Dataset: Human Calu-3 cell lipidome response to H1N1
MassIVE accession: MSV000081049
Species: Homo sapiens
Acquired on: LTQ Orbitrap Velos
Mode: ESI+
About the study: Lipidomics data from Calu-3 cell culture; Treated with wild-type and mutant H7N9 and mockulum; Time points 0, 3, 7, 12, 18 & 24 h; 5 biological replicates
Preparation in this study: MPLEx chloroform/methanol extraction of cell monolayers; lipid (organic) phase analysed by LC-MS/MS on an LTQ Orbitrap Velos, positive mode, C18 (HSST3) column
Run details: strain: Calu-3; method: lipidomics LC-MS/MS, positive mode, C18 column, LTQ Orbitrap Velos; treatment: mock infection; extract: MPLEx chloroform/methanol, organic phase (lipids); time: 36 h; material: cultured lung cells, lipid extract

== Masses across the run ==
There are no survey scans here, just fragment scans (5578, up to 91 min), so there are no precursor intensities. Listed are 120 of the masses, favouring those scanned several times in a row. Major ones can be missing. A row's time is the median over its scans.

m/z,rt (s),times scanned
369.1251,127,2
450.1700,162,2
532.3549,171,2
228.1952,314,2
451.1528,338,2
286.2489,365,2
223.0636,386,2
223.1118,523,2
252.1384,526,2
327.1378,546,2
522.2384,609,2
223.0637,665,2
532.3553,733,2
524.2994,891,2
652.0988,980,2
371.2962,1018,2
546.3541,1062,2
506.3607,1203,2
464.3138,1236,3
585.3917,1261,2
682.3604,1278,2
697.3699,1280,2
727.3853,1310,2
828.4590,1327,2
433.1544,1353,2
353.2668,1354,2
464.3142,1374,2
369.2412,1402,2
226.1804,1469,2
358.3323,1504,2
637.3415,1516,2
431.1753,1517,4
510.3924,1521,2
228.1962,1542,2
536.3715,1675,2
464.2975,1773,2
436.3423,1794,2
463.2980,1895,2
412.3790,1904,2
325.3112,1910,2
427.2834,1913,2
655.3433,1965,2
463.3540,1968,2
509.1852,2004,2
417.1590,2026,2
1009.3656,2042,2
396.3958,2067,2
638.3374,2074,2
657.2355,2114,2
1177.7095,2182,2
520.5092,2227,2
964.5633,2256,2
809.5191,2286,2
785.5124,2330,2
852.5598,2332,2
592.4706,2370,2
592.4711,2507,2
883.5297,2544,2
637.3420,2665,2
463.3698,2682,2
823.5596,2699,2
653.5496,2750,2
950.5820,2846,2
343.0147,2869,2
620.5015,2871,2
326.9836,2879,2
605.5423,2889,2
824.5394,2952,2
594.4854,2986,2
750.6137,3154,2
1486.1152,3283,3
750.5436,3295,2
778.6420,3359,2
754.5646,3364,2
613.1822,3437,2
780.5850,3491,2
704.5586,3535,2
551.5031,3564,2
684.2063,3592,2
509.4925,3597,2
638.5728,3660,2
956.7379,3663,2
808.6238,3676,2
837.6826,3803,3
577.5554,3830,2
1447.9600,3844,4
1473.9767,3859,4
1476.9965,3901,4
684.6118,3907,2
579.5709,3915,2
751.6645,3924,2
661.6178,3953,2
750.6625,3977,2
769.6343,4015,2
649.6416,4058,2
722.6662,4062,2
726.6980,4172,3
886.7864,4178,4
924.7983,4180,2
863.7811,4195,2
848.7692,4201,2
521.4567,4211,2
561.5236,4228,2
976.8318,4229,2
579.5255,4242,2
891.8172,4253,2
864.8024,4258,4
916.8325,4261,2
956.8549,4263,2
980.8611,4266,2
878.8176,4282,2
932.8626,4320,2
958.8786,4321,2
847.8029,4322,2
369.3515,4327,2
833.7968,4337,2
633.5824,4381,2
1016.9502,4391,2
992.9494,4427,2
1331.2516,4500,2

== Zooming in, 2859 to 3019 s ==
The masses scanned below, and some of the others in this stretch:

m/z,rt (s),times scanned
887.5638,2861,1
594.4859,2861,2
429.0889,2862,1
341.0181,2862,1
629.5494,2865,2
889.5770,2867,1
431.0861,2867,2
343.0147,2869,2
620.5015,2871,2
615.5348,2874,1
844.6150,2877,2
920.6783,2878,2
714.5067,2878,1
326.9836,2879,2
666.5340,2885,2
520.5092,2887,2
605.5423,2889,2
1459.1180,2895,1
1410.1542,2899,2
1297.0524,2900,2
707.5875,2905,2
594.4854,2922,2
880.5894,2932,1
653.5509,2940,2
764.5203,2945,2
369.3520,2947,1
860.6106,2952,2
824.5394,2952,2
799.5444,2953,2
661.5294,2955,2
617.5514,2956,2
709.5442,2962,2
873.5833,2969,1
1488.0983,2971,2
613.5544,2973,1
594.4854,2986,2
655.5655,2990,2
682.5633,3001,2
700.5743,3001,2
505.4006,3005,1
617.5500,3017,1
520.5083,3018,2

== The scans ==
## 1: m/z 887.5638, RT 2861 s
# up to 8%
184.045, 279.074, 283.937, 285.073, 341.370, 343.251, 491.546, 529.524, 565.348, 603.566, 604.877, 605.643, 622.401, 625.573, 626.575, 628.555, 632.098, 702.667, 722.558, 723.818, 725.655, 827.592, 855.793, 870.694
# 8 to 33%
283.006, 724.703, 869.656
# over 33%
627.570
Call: A weak lead: PI 38:4, C47H83O13P, [M+H]+. This scan alone may not settle the call. Confidence 0.66.
Fragment ions:
283.006 C4H12O12P+
285.073 C9H18O8P+
627.570 C42H75O3+

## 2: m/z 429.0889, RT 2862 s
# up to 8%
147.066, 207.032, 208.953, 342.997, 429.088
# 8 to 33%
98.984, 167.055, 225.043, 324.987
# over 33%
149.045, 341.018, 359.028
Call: Likely siloxane background ion. Confidence 0.95.

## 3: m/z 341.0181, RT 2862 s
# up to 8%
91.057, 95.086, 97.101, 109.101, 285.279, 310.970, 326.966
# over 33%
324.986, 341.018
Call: Ranked ion formulas (unconfirmed): C14H14ClN2O2S2+ 0.36.

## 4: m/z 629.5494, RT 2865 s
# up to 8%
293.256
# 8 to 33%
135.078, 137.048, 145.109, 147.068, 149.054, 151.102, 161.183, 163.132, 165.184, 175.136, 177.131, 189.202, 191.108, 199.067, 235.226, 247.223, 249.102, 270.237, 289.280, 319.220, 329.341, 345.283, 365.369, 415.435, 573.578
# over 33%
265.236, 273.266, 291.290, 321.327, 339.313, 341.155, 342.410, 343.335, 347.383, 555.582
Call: Composition C41H73O4+; not identified further. This scan alone may not settle the call.

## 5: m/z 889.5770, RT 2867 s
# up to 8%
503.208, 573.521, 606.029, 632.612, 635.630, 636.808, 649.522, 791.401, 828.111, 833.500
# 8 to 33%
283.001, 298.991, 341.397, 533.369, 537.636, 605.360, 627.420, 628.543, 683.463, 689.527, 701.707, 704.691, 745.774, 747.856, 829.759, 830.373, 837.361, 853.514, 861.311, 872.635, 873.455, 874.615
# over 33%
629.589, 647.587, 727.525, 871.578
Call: Tentative composition C47H84O13P+. The selected precursor is its M+2 isotope peak. Confidence 0.50.

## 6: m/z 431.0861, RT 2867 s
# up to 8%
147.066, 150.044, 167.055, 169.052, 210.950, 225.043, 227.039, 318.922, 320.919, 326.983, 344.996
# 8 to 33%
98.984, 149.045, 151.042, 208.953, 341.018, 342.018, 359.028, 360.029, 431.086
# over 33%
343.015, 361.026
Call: Likely metal adduct ion. Confidence 0.54.

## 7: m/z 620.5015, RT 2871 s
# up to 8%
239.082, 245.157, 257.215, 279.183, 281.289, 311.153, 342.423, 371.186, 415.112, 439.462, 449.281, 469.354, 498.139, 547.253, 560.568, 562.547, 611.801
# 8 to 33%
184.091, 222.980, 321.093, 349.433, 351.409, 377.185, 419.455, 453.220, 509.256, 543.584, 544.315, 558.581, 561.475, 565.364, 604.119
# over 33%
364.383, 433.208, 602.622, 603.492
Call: Composition C34H71NO6P+; not identified further. This scan alone may not settle the call.

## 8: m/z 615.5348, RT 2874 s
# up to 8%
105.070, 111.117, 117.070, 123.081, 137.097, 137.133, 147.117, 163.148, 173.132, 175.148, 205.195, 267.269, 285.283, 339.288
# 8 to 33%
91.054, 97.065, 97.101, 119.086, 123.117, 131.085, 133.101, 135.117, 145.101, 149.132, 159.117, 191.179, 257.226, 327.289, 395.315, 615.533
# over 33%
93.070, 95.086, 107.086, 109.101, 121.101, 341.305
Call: Tentative composition C40H71O4+. Confidence 0.87. Likely class: Glycerolipids.
Fragment ions:
91.054 C7H7+
93.070 C7H9+
95.086 C7H11+
97.065 C6H9O+
97.101 C7H13+
105.070 C8H9+
107.086 C8H11+
109.101 C8H13+
111.117 C8H15+
119.086 C9H11+
121.101 C9H13+
123.117 C9H15+
131.085 C10H11+
133.101 C10H13+
135.117 C10H15+
137.133 C10H17+
145.101 C11H13+
149.132 C11H17+
159.117 C12H15+
173.132 C13H17+
191.179 C14H23+
205.195 C15H25+
257.226 C19H29+
267.269 C18H35O+
327.289 C20H39O3+
341.305 C21H41O3+
395.315 C24H43O4+
615.533 precursor

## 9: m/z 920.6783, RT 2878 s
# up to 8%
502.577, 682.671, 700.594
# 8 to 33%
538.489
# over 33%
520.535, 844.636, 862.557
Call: C48H94N3O13+; most likely C48H90N2O13 as [M+NH4]+. No structure assigned. This scan alone may not settle the call. Confidence 0.71.
Fragment ions:
844.636 C46H88N2O11+•

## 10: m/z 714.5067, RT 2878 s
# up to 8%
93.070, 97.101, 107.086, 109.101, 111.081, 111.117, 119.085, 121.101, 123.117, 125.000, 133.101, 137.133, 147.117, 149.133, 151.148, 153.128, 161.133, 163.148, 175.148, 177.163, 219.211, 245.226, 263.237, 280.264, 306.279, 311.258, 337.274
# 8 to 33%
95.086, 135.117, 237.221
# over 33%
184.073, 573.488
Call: Composition C39H73NO8P+; not identified further. Confidence 0.99.
Fragment ions:
95.086 C7H11+
97.101 C7H13+
109.101 C8H13+
121.101 C9H13+
123.117 C9H15+
135.117 C10H15+
137.133 C10H17+
184.073 C5H15NO4P+
237.221 C16H29O+
263.237 C18H31O+
306.279 C20H36NO+
573.488 C37H65O4+ (C2H8NO4P lost)

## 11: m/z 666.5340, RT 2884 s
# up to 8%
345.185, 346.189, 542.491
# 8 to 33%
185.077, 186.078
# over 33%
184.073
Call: A weak lead: PC O-28:0, C36H74NO7P, [M+H]+. The selected precursor is its M+2 isotope peak. Confidence 0.59.

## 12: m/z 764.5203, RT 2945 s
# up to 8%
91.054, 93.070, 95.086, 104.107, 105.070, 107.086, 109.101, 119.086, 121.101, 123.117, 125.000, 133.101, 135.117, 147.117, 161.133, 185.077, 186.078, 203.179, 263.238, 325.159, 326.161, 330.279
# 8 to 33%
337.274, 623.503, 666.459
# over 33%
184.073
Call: Composition C43H75NO8P+; not identified further. Confidence 0.99.
Fragment ions:
184.073 C5H15NO4P+
337.274 C21H37O3+
623.503 C41H67O4+ (C2H8NO4P lost)
666.459 C38H67O7P+•

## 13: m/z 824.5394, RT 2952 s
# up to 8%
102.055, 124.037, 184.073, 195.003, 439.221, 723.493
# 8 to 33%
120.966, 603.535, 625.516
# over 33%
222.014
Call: C43H80NNaO10P+; most likely C43H80NO10P as [M+Na]+. No structure assigned. Confidence 0.96. Likely class: Glycerophospholipids.
Fragment ions:
124.037 C4H7NNaO2+
222.014 C4H10NNaO6P+
Structure candidates for C43H80NO10P [M+Na]+, most likely first:
CCCCCCCCC=CCCCCCCCC(=O)OCC(COP(=O)(O)OCC(N)C(=O)OC)OC(=O)CCCCCCCC=CCCCCCCCC (0.25)
CCCCCCCCC=CCCCCCCCC(=O)OCC(COP(=O)(O)OCCNCC(=O)O)OC(=O)CCCCCCCC=CCCCCCCCC (in silico) (0.05)
not listed (0.70)

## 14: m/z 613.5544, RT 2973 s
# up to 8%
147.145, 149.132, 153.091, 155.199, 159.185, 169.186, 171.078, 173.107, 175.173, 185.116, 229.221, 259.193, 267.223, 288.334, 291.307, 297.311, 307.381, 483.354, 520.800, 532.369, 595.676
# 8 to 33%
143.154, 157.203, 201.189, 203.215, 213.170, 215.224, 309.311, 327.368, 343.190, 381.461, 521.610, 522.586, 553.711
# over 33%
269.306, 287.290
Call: Small ions: 159.185 C9H23N2+, 143.154 C8H19N2+.

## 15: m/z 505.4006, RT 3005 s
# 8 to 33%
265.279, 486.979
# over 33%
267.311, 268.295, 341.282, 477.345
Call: Tentative composition C30H53N2O4+. This scan alone may not settle the call.

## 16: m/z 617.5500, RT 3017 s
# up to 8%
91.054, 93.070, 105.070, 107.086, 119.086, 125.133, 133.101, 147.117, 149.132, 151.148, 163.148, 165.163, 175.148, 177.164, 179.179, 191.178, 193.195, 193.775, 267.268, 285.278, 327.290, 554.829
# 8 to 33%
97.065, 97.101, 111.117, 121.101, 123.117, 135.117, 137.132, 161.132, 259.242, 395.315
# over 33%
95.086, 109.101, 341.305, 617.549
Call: Tentative composition C40H73O4+.
Fragment ions:
91.054 C7H7+
93.070 C7H9+
95.086 C7H11+
97.065 C6H9O+
97.101 C7H13+
107.086 C8H11+
109.101 C8H13+
111.117 C8H15+
119.086 C9H11+
121.101 C9H13+
123.117 C9H15+
133.101 C10H13+
135.117 C10H15+
137.132 C10H17+
147.117 C11H15+
161.132 C12H17+
175.148 C13H19+
259.242 C19H31+
267.268 C18H35O+
341.305 C21H41O3+
395.315 C24H43O4+
617.549 precursor

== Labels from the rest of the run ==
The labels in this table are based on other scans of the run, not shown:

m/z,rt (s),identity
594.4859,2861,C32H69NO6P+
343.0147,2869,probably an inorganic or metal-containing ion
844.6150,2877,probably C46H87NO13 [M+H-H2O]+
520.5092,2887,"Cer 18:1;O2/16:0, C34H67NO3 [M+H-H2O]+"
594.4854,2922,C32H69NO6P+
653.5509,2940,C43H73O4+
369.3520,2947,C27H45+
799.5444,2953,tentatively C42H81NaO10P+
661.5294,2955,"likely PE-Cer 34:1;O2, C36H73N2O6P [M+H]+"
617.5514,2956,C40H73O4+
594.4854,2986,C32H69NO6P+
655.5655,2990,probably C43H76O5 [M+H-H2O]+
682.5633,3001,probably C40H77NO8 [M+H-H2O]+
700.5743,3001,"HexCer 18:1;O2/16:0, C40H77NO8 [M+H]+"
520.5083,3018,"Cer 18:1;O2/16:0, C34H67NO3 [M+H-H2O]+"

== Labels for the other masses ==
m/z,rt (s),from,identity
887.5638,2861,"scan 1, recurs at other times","tentatively PI 38:4, C47H83O13P [M+H]+ (perhaps background, or a peak's tail)"
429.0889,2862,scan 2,probably a siloxane background ion
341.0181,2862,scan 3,unknown
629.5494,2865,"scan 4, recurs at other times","probably C41H73O4+ (perhaps background, or a peak's tail)"
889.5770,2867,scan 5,perhaps an isotope peak of C47H84O13P+
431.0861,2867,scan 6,probably a metal adduct ion
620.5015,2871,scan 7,probably C34H71NO6P+
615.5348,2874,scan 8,tentatively C40H71O4+
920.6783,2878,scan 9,probably C48H90N2O13 [M+NH4]+
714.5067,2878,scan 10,C39H73NO8P+
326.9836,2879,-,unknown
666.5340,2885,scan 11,perhaps an isotope peak of C36H75NO7P+
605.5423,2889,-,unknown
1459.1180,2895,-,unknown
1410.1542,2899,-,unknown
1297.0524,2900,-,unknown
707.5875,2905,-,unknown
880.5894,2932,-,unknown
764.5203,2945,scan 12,C43H75NO8P+
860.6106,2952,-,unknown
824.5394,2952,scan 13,probably C43H80NO10P [M+Na]+
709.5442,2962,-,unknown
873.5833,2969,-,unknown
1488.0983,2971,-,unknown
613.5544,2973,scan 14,unknown
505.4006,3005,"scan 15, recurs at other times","tentatively C30H53N2O4+ (perhaps background, or a peak's tail)"
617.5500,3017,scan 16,tentatively C40H73O4+